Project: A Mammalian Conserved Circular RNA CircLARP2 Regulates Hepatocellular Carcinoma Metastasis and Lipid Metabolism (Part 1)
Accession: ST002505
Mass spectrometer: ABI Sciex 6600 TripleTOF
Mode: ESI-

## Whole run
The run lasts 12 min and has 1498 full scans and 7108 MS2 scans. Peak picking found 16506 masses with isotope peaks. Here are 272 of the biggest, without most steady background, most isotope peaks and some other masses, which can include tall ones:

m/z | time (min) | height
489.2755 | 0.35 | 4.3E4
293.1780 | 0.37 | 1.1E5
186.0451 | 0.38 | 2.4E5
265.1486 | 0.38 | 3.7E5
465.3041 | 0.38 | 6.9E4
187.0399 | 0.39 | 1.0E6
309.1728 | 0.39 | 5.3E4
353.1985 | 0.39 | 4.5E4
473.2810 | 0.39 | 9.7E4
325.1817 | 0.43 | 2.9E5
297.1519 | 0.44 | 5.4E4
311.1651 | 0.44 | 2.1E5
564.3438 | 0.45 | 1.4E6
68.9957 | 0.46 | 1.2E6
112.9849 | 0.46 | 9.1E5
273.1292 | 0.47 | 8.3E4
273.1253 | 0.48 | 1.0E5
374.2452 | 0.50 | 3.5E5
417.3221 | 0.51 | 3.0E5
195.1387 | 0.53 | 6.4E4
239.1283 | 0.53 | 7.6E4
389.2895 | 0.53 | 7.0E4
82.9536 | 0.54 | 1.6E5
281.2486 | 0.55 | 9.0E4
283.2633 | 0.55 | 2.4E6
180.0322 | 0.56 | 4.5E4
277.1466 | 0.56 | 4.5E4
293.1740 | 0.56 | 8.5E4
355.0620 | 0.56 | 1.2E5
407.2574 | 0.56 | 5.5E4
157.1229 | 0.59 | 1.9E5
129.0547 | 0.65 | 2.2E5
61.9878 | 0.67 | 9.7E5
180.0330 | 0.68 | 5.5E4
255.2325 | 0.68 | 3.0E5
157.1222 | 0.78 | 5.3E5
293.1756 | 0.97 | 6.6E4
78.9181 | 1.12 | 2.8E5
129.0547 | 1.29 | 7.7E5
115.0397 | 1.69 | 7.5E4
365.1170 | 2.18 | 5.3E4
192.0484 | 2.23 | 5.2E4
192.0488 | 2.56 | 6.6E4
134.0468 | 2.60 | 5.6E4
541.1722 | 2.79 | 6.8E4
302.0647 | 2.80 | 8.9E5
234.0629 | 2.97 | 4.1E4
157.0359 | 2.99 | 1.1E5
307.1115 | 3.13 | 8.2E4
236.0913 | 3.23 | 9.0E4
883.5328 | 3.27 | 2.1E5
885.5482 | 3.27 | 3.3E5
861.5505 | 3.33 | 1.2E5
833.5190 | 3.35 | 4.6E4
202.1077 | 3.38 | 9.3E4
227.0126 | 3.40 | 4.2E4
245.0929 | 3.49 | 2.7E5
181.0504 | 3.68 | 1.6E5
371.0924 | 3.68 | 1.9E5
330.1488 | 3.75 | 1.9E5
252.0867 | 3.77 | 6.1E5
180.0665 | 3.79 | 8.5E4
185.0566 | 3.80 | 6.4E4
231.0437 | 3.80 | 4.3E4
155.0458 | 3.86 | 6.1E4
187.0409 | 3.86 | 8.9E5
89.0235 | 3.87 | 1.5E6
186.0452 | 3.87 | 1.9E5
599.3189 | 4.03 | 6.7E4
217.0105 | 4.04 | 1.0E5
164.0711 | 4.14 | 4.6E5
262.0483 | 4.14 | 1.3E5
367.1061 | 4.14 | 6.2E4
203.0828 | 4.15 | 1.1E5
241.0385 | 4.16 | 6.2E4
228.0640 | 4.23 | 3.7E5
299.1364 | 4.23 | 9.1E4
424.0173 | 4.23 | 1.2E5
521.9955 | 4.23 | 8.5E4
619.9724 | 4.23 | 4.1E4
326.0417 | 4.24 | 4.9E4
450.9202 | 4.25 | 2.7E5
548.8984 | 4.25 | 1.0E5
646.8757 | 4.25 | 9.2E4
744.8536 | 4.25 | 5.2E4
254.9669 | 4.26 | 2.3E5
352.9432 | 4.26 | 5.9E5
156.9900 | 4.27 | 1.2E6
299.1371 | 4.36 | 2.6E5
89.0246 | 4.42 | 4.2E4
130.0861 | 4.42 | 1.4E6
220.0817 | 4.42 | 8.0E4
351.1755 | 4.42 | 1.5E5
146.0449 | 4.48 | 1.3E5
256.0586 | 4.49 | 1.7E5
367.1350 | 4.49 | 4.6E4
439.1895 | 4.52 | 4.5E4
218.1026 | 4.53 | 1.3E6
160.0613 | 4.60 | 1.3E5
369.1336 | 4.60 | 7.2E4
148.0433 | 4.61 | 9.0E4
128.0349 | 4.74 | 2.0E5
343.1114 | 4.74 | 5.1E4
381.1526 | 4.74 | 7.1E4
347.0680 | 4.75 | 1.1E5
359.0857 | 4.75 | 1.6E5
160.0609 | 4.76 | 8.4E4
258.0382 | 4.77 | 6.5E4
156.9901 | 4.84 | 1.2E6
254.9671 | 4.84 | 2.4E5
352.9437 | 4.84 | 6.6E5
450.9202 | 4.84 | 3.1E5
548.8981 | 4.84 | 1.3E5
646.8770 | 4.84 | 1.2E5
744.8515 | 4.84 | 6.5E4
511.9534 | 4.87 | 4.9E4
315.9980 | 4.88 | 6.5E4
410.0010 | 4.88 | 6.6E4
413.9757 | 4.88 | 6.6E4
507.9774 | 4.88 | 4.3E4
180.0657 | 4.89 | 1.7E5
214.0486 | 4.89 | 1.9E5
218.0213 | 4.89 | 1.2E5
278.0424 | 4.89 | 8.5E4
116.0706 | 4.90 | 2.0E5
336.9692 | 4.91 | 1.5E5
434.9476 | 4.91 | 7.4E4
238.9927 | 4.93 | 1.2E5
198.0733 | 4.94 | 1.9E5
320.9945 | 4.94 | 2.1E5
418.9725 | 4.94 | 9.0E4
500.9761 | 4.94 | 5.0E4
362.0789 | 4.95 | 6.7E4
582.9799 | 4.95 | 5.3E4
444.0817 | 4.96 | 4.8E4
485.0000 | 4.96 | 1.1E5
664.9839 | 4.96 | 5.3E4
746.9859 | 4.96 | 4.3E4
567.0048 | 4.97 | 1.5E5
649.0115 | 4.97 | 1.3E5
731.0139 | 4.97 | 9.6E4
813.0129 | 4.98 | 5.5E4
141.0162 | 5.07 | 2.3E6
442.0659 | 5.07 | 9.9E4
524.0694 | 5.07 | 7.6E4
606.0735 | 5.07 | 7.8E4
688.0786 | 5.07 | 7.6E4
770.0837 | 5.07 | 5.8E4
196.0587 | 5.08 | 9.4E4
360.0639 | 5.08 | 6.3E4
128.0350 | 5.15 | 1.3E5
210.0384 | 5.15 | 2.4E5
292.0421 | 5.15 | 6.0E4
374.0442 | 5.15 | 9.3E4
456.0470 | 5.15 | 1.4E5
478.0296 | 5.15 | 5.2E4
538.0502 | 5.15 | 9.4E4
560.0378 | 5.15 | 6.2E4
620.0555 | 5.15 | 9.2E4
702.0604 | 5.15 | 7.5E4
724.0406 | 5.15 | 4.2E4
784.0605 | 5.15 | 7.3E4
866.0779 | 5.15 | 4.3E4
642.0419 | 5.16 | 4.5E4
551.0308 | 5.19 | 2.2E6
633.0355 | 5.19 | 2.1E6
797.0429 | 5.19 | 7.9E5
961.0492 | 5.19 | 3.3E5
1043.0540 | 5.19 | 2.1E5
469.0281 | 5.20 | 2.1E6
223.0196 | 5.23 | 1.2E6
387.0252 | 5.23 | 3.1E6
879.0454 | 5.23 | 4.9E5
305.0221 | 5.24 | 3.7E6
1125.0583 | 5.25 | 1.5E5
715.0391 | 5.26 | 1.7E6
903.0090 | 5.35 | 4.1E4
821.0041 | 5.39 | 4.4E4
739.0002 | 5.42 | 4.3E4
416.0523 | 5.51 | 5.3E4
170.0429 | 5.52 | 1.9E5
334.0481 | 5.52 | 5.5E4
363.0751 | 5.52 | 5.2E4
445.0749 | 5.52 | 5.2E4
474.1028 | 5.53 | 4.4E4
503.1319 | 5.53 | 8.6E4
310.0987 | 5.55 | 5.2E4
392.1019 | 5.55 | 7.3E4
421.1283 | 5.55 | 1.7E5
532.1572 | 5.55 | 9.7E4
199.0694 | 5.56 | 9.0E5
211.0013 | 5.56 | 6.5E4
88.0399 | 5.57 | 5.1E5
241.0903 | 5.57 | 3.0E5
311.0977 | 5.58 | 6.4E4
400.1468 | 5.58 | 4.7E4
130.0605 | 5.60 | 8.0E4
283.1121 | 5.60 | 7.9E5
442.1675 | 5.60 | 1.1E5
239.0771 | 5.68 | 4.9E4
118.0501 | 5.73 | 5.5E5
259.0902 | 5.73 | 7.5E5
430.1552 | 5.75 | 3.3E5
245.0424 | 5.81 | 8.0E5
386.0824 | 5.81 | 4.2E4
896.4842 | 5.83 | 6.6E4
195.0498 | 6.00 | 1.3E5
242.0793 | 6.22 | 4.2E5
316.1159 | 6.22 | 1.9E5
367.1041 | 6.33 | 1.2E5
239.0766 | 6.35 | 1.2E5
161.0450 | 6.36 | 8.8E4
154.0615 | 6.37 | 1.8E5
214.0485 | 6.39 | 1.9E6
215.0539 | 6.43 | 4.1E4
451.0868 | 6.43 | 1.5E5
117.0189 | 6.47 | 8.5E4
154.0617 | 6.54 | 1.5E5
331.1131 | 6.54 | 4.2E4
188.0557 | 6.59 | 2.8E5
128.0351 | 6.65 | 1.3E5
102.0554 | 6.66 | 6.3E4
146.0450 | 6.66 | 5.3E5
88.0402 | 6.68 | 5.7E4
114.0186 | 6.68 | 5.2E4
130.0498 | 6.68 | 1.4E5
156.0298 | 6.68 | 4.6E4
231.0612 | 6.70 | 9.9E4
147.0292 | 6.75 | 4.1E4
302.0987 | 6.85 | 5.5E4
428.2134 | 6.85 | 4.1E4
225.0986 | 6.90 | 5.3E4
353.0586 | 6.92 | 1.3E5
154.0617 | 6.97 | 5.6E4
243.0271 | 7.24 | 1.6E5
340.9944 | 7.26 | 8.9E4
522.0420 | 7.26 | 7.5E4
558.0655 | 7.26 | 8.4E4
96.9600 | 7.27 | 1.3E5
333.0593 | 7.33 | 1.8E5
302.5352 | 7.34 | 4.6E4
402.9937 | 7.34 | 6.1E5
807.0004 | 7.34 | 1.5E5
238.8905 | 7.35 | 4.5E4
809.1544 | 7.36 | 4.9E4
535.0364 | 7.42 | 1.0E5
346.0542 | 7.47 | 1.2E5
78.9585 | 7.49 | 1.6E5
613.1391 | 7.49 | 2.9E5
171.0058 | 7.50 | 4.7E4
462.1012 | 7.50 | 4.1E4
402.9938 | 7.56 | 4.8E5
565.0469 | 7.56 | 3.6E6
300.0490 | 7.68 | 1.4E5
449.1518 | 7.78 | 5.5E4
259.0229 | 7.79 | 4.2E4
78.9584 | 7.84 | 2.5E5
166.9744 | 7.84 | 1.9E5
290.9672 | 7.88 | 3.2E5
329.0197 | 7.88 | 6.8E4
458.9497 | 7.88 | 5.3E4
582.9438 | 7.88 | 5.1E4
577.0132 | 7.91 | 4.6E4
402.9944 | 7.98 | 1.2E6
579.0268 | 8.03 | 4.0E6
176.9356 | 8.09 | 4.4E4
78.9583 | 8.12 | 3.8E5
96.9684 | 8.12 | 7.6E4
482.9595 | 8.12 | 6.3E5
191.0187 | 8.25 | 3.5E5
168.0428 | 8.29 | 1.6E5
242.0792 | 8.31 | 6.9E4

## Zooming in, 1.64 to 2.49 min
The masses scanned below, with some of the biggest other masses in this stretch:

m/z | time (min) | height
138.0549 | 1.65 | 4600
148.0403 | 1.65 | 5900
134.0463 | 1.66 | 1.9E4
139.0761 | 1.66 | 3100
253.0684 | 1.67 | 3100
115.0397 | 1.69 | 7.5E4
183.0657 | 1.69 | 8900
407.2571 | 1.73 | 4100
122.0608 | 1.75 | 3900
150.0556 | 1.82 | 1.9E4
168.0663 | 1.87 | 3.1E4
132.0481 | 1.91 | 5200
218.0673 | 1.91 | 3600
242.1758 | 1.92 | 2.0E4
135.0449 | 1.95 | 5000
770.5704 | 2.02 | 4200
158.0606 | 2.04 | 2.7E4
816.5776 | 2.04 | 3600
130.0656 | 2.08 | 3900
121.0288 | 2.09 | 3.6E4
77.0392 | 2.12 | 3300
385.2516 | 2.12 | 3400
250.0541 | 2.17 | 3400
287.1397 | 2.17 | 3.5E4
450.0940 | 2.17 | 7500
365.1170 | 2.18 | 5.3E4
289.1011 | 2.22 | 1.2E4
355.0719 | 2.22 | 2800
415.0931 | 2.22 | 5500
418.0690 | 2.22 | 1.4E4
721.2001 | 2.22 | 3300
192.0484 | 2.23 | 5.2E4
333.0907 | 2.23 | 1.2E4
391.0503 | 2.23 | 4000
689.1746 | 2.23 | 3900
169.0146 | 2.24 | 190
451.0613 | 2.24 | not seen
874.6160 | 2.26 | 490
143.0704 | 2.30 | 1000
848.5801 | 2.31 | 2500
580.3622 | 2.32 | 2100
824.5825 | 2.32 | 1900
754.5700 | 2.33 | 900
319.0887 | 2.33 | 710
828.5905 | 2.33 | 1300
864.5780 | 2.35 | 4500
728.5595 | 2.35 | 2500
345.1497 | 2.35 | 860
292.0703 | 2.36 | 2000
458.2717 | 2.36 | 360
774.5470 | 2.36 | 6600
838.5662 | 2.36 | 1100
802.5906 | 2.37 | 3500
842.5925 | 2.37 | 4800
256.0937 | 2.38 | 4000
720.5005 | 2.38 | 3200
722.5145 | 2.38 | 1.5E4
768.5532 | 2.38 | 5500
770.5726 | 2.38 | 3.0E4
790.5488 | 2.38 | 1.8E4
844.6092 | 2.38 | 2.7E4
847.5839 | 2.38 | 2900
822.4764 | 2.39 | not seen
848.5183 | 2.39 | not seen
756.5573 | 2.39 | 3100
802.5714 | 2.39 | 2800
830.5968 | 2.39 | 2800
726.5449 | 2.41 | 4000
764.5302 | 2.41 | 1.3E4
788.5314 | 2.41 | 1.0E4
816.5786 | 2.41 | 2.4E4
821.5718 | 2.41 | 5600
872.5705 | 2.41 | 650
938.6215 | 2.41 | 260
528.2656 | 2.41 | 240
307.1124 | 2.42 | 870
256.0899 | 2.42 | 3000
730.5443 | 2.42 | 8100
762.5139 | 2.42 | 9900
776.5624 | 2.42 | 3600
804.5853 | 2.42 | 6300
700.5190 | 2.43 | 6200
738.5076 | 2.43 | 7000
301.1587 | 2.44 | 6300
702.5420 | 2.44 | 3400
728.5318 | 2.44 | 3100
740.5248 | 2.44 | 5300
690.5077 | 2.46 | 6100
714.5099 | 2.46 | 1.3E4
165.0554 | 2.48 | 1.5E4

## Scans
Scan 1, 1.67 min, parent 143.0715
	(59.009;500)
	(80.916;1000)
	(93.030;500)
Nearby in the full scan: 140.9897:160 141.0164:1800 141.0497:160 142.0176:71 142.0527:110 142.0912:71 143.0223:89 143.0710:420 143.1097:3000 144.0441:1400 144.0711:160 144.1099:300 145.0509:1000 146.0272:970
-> Tentative composition C7H11O3-. Much of the strong signal is not assigned to this ion. The spectrum may be mixed.

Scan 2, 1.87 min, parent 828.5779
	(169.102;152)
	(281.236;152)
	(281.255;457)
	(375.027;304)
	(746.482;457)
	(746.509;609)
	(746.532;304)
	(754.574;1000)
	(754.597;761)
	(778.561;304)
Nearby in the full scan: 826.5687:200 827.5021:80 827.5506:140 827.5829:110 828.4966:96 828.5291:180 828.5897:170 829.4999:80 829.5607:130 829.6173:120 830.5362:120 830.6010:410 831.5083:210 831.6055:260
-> Probably PE 38:3, C43H80NO8P, as [M+CH3COO]-.
Peak assignments:
- 778.561 = C41H81NO10P- (C4H2 lost)
- 754.574 = C43H81NO7P- (C2H2O3 lost)
- 746.532 = C40H77NO9P- (C5H6O lost)
- 746.509 = C43H73NO7P-
- 169.102 = C13H13-

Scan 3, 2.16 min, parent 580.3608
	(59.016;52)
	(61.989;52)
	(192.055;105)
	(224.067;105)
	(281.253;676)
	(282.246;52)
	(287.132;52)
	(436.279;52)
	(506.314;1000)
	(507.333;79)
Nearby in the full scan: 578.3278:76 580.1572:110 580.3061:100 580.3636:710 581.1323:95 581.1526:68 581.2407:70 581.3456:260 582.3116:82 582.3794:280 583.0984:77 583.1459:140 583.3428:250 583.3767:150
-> Tentative composition C28H55NO9P-. Much of the strong signal is not assigned to this ion.

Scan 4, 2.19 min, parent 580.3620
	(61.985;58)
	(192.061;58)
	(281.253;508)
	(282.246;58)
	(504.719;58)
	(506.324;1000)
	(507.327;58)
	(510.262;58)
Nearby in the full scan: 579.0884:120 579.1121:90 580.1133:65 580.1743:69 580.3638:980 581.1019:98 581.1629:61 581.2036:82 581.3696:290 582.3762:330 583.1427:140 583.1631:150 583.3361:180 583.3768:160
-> A weak lead: LPC 18:1, C26H52NO7P, [M+CH3COO]-. This scan alone may not settle the call.
Peak assignments:
- 506.324 = C25H49NO7P- (C3H6O2 lost)
- 282.246 = C17H32NO2-

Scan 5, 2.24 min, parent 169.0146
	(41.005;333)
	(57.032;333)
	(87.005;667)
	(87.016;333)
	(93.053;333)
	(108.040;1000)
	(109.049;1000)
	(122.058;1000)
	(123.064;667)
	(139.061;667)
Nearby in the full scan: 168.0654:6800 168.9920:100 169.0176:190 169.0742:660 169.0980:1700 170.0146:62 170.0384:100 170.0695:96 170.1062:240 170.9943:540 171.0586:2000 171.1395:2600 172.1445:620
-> Tentative composition C7H5O5-. Much of the strong signal is not assigned to this ion. The spectrum may be mixed.

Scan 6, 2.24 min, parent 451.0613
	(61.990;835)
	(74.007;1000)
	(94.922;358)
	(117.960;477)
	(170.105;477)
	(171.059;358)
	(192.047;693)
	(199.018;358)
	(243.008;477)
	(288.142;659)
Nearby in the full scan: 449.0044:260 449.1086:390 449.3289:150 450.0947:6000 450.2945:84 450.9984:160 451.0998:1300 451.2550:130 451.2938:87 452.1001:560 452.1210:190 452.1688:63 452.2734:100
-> Candidate ion formulas, none certain: C22H15N2O7S-, score 0.10. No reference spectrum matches.

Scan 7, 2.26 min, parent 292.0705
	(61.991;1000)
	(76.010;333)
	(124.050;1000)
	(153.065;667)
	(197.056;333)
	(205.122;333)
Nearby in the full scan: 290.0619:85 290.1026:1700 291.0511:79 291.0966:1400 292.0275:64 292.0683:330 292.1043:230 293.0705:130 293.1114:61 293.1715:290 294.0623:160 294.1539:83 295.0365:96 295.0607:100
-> Tentative composition C10H15ClN3O5-. This ion alone may not settle the call. The spectrum may be mixed.
Peak assignments:
- 197.056 = C8H9N2O4- (C2H6ClNO lost)

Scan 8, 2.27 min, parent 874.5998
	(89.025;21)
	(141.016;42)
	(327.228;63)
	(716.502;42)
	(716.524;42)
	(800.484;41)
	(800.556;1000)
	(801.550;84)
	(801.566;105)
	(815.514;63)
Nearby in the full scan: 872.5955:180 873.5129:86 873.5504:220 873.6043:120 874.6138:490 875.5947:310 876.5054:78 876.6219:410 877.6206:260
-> Tentative: PC O-40:8 (C48H82NO7P, [M+CH3COO]-). (ether phosphatidylcholine).
Peak assignments:
- 800.556 = C47H79NO7P- (C3H6O2 lost)
- 327.228 = C15H36O5P-

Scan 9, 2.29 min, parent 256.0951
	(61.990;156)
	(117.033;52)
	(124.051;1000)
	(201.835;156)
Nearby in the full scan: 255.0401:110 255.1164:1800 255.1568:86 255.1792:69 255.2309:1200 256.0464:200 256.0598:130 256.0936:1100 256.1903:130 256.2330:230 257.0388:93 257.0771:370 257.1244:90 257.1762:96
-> Appears at about the same time as scan 7, and together they fit one molecule, C10H15N3O5, as [M+Cl]- there and [M-H]- here. The ion is then C10H14N3O5-.
Peak assignments:
- 124.051 = C5H6N3O- (C5H8O4 lost)

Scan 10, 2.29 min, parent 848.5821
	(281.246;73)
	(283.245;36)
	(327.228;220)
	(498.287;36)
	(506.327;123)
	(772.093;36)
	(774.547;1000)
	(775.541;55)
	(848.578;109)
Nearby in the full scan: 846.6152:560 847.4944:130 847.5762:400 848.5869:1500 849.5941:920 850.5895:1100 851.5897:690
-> Tentative composition C48H83NO9P-.
Peak assignments:
- 848.578 = C48H83NO9P- precursor
- 506.327 = C25H49NO7P-
- 327.228 = C15H36O5P-

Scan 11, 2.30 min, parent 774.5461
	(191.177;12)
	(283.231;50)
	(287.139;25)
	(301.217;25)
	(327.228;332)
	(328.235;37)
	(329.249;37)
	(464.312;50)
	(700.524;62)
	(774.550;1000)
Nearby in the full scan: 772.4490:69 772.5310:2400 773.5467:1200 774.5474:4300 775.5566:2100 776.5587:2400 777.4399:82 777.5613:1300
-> Likely formula C45H78NO7P ([M-H]-, ion C45H77NO7P-). Class: Glycerophospholipids.
Peak assignments:
- 774.550 = C45H77NO7P- precursor
- 464.312 = C23H47NO6P-
- 329.249 = C22H33O2-
- 327.228 = C15H36O5P-
- 301.217 = C20H29O2-

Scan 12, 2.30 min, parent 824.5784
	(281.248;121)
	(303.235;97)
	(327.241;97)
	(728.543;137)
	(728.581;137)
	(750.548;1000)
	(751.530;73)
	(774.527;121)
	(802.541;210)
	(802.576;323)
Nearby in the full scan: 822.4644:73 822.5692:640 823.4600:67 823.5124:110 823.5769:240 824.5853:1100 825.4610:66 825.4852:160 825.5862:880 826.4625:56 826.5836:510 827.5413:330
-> The ion is C46H83NO9P-. This scan alone may not settle the call.

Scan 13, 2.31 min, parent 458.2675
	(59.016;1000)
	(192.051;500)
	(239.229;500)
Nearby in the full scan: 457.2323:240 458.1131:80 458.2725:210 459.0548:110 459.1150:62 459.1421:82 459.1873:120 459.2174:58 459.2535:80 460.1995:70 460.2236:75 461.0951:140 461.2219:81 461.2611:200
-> Tentative composition C21H42NNaO6P-. This ion alone may not settle the call. Much of the strong signal is not assigned to this ion.

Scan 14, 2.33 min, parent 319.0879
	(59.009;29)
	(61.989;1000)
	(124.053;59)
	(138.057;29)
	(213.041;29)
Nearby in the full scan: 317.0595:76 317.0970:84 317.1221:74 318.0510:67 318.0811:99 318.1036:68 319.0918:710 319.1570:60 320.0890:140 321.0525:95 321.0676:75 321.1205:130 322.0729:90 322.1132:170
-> Appears at about the same time as scan 7, and the two masses fit one molecule, C10H15N3O5, as [M+Cl]- there and [M+NO3]- here. Going by this scan only: Candidate ion formulas, none certain: C14H15N4O3S-, score 0.17. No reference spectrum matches.

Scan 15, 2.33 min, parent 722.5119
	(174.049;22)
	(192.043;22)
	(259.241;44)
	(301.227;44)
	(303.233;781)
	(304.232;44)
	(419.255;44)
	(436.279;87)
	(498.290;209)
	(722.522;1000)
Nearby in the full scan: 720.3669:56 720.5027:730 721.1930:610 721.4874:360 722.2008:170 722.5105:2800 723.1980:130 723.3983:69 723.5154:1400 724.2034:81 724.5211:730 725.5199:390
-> No confident formula. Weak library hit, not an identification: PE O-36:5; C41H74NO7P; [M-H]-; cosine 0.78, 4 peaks.

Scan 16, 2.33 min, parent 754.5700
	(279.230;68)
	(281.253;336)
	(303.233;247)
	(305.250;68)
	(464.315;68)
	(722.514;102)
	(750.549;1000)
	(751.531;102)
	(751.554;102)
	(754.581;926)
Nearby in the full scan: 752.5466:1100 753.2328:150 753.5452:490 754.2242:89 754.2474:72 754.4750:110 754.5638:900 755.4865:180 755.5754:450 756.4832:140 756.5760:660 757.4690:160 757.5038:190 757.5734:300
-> Tentative composition C43H79NO7P-. What was isolated is the M+2 isotope of that ion.

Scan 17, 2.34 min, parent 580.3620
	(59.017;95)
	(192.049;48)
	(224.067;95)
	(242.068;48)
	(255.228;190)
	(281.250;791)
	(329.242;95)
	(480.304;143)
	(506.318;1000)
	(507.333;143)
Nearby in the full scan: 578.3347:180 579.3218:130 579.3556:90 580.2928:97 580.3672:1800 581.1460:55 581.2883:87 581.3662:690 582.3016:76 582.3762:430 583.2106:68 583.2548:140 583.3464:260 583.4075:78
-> The ion is C28H55NO9P-. This scan alone may not settle the call. Much of the strong signal is not assigned to this ion.

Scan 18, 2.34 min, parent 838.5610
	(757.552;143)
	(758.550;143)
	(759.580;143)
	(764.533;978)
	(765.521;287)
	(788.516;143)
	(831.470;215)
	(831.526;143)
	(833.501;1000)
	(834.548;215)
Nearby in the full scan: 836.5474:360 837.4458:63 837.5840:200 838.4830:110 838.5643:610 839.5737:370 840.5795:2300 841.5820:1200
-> The ion is C44H82NNaO10P-. This ion alone may not settle the call.

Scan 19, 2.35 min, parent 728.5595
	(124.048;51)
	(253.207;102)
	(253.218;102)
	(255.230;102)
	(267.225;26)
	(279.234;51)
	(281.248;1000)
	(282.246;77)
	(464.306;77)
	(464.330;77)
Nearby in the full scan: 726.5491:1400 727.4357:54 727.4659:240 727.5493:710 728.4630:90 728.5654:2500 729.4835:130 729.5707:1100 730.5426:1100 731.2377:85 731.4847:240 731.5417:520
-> The ion is C41H79NO7P-. Class: Glycerophospholipids.
Peak assignments:
- 282.246 = C17H32NO2-
- 281.248 = C18H33O2-
- 279.234 = C18H31O2-
- 253.218 = C16H29O2-

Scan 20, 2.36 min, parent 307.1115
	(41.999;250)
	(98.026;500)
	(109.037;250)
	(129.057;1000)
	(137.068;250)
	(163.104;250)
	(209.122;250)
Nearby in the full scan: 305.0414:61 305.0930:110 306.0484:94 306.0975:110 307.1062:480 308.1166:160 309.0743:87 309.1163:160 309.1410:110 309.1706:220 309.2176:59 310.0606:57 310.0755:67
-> [M-H]- of C15H20N2O3S; best candidate, uncertain: benzylpenilloic acid, CC1(C)SC(CNC(=O)Cc2ccccc2)NC1C(=O)O. This scan alone may not settle the call.
Candidates for C15H20N2O3S [M-H]-, with the chance of each:
- benzylpenilloic acid, CC1(C)SC(CNC(=O)Cc2ccccc2)NC1C(=O)O, p=55%
- none of these, p=45%
Peak assignments:
- 129.057 = C6H9O3- (C9H10N2S lost)
- 41.999 = CNO-

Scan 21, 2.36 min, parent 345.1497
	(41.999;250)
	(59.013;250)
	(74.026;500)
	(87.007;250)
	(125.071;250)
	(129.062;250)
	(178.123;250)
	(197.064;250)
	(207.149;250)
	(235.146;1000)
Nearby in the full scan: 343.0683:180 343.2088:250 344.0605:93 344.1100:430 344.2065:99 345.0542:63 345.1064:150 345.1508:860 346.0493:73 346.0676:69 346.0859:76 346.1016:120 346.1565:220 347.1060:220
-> Low-mass fragments fit 74.026 C2H4NO2-, 59.013 C2H3O2-. Candidate ion formulas, none certain: C15H25N2O5S-, score 0.11. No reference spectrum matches.

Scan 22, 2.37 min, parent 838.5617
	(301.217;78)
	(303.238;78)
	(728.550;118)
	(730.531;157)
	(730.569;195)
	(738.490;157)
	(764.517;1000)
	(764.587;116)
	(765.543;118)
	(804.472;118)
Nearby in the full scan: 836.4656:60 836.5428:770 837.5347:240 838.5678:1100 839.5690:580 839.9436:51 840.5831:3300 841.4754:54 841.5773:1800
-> The ion is C44H82NNaO10P-. This ion alone may not settle the call.

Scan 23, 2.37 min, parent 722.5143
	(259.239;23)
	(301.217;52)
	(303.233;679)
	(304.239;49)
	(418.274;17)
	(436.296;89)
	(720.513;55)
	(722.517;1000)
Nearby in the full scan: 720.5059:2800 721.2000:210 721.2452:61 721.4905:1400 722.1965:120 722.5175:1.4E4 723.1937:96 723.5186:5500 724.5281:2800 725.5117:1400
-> Likely formula C41H74NO7P ([M-H]-, ion C41H73NO7P-). Class: Glycerophospholipids.
Peak assignments:
- 303.233 = C20H31O2-
- 301.217 = C20H29O2-

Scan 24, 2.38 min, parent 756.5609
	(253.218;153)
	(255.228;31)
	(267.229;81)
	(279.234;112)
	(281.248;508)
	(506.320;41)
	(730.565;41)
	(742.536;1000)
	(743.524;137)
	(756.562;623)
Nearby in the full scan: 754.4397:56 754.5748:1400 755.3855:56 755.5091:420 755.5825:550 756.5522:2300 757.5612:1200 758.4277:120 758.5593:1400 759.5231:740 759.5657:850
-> Tentative composition C42H79NO8P-. This ion alone may not settle the call.
Peak assignments:
- 756.562 = C42H79NO8P- precursor
- 742.536 = C41H77NO8P- (CH2 lost)
- 506.320 = C25H49NO7P-
- 281.248 = C18H33O2-
- 279.234 = C18H31O2-
- 253.218 = C16H29O2-

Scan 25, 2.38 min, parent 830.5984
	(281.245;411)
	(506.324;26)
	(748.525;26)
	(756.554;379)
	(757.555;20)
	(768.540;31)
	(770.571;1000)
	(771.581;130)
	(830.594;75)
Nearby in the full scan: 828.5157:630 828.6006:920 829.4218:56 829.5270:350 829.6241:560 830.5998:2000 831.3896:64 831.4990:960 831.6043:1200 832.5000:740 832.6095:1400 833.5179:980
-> Likely formula C44H84NO8P ([M+HCOO]-, ion C45H85NO10P-). Class: Glycerophospholipids.
Peak assignments:
- 830.594 = C45H85NO10P- precursor
- 770.571 = C43H81NO8P- (C2H4O2 lost)
- 756.554 = C42H79NO8P- (C3H6O2 lost)

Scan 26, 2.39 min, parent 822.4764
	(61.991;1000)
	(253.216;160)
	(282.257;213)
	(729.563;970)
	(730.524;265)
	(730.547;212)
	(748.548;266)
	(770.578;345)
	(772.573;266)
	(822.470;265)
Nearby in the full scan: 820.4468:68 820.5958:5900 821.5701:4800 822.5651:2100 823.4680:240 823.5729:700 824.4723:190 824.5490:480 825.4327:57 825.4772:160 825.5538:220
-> Tentative composition C45H74ClNO8P-. This ion alone may not settle the call. Much of the strong signal is not assigned to this ion.

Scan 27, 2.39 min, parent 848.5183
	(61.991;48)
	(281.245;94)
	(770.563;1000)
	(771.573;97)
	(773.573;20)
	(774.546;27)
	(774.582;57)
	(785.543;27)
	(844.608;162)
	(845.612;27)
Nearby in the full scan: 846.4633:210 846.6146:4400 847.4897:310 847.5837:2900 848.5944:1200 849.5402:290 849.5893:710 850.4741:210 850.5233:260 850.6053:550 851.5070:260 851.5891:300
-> Tentative composition C44H80ClNO10P-. This ion alone may not settle the call. Much of the strong signal is not assigned to this ion.

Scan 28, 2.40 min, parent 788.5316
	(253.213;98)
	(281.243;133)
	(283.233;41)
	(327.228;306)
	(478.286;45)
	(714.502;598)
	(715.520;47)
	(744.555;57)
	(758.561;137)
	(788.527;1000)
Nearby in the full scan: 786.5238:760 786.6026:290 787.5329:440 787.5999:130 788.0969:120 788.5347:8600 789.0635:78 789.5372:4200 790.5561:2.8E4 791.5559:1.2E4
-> The ion is C45H75NO8P-. This scan alone may not settle the call.

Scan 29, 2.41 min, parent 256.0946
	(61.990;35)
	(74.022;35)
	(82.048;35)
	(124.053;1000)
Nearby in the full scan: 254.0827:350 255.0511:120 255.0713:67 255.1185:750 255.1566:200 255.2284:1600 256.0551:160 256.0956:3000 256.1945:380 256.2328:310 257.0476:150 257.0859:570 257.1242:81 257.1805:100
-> Comes out with scan 7, and the two masses fit one molecule, C10H15N3O5, as [M+Cl]- there and [M-H]- here. The ion is then C10H14N3O5-.

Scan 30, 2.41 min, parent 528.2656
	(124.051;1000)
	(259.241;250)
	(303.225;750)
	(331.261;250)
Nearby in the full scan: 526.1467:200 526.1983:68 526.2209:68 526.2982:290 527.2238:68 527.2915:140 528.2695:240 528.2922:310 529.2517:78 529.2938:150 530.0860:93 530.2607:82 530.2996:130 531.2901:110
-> Tentative composition C24H44NNaO8P-. This ion alone may not settle the call. The spectrum may be mixed.

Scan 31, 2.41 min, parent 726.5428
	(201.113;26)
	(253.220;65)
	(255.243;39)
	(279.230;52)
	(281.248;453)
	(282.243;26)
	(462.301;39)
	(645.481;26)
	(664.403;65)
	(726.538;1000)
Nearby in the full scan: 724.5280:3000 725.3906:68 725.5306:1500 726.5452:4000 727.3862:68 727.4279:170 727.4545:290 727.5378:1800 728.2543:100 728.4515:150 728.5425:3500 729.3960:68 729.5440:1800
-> Likely formula C41H78NO7P ([M-H]-, ion C41H77NO7P-). Class: Glycerophospholipids.
Peak assignments:
- 726.538 = C41H77NO7P- precursor
- 645.481 = C36H70O7P- (C5H7N lost)
- 462.301 = C23H45NO6P-
- 282.243 = C17H32NO2-
- 281.248 = C18H33O2-
- 201.113 = C10H17O4-

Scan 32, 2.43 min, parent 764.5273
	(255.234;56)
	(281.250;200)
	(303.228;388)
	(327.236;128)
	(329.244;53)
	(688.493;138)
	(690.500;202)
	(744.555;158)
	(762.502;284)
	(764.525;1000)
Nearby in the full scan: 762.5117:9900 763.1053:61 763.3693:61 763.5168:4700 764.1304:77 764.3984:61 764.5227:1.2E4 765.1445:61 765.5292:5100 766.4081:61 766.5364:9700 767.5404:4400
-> The ion is C43H75NO8P-. This scan alone may not settle the call.

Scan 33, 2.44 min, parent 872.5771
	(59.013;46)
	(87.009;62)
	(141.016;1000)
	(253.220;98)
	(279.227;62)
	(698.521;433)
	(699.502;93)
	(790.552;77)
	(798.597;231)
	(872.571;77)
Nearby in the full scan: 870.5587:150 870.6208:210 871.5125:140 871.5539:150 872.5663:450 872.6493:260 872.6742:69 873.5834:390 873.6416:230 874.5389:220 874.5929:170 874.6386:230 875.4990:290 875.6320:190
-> Tentative composition C48H84NNaO9P-. This ion alone may not settle the call.
Peak assignments:
- 872.571 = C48H84NNaO9P- precursor
- 141.016 = C4H6NaO4-
- 87.009 = C3H3O3-
- 59.013 = C2H3O2-

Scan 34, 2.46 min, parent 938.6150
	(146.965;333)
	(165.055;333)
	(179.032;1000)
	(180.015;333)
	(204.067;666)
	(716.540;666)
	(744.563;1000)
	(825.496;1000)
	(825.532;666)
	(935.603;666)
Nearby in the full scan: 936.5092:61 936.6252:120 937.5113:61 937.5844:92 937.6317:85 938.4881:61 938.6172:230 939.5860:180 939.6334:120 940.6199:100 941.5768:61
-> Tentative composition C49H90NNaO12P-. This ion alone may not settle the call.
Peak assignments:
- 825.496 = C42H75NaO12P- (C7H15N lost)
- 204.067 = C11H10NO3-
- 180.015 = C4H6NO7-
- 179.032 = C7H8NaO4-
- 165.055 = C9H9O3-

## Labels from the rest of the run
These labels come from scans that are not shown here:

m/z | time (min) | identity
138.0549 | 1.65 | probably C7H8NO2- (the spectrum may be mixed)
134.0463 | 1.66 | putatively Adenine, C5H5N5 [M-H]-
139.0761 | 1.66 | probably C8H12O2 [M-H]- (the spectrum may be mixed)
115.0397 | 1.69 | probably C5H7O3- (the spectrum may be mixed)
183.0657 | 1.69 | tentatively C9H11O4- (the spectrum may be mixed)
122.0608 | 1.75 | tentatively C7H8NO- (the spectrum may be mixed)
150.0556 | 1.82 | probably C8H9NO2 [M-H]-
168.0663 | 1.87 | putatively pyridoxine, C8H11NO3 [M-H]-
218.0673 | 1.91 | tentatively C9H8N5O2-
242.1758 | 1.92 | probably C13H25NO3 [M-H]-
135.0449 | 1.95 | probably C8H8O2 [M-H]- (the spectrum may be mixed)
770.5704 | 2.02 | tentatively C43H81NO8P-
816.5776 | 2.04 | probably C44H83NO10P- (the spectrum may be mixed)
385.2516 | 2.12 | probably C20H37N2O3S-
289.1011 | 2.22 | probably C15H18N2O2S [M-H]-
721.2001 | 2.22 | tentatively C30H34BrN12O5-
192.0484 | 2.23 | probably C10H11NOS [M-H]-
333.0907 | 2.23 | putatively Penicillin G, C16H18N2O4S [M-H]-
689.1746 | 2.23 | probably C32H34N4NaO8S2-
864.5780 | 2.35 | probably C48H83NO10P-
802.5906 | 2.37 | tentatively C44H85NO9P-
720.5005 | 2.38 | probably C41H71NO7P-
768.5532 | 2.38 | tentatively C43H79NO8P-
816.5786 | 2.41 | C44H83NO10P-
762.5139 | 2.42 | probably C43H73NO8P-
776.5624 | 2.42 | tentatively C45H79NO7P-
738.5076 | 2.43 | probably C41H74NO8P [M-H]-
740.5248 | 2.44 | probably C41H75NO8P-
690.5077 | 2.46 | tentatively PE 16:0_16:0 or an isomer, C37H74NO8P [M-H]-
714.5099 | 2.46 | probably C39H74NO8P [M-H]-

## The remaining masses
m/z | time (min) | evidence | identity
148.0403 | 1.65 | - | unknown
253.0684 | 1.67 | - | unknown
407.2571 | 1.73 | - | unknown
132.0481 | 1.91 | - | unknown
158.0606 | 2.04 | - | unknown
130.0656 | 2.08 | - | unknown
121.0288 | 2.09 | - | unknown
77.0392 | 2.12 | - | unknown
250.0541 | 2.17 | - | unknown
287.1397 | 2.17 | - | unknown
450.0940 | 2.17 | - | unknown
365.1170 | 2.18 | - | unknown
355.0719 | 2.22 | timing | probably [M+Na-2H]- of the molecule that gives 333.0907 (putatively Penicillin G)
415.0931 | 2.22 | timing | probably [M-H+CH3COONa]- of the molecule that gives 333.0907 (putatively Penicillin G)
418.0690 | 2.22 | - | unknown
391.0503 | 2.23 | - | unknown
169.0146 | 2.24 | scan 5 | tentatively C7H5O5- (the spectrum may be mixed)
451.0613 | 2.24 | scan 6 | unknown
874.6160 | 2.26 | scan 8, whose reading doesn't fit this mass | unknown
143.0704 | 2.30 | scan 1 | tentatively C7H11O3- (the spectrum may be mixed)
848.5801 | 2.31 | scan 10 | tentatively C48H83NO9P-
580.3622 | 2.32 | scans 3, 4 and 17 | tentatively LPC 18:1, C26H52NO7P [M+CH3COO]-
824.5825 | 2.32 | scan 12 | probably C46H83NO9P-
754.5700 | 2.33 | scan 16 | perhaps an isotope peak of C43H79NO7P-
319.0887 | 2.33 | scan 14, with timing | probably [M+NO3]- of the molecule that gives 256.0937 (C10H15N3O5)
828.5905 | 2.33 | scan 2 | likely PE 38:3, C43H80NO8P [M+CH3COO]-
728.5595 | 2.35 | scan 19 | C41H79NO7P-
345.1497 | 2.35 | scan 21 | unknown
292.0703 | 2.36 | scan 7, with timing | probably [M+Cl]- of the molecule that gives 256.0937 (C10H15N3O5)
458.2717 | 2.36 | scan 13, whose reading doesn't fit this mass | unknown
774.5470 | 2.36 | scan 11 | probably C45H78NO7P [M-H]-
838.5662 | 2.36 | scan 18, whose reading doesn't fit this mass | unknown
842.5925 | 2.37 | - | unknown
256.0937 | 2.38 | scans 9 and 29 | probably C10H15N3O5 [M-H]-
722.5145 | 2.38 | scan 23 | probably C41H74NO7P [M-H]-
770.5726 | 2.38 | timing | probably [M-H]- of the molecule that gives 816.5786 (C43H82NO8P)
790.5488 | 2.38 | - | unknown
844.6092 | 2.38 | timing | probably [M+CH3COO]- of the molecule that gives 830.5968 (C44H84NO8P)
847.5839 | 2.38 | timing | probably [M+NO3]- of the molecule that gives 830.5968 (C44H84NO8P)
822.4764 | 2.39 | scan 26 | tentatively C45H74ClNO8P- (the spectrum may be mixed) (not in the survey scan, so doubtful)
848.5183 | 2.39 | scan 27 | tentatively C44H80ClNO10P- (the spectrum may be mixed) (not in the survey scan, so doubtful)
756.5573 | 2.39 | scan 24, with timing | C42H79NO8P-, probably an in-source fragment of the molecule that gives 830.5968 (C44H84NO8P)
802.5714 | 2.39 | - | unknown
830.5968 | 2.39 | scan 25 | probably C44H84NO8P [M+HCOO]-
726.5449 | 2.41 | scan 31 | probably C41H78NO7P [M-H]-
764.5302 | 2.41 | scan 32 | probably C43H75NO8P-
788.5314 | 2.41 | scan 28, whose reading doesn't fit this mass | unknown
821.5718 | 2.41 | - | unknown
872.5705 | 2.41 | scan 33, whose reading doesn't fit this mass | unknown
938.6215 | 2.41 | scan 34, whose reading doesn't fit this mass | unknown
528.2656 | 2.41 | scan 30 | tentatively C24H44NNaO8P- (the spectrum may be mixed)
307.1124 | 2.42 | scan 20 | tentatively benzylpenilloic acid, C15H20N2O3S [M-H]-
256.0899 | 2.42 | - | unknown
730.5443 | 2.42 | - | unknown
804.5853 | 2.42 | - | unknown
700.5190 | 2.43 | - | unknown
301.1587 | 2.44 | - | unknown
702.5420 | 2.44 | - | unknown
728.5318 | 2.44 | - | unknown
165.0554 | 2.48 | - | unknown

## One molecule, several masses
- At 2.23 min, 3 masses probably come from one molecule, putatively Penicillin G (C16H18N2O4S): 333.0907 [M-H]-, 355.0719 [M+Na-2H]- and 415.0931 [M-H+CH3COONa]-.
- At 2.38 min, 3 masses probably come from one molecule, C10H15N3O5: 256.0937 [M-H]-, 292.0703 [M+Cl]- and 319.0887 [M+NO3]-.
- At 2.39 min, 4 masses probably come from one molecule, C44H84NO8P: 830.5968 [M+HCOO]-, 844.6092 [M+CH3COO]-, 847.5839 [M+NO3]- and 756.5573 fragment.
- At 2.41 min, 2 masses probably come from one molecule, C43H82NO8P: 816.5786 [M+HCOO]- and 770.5726 [M-H]-.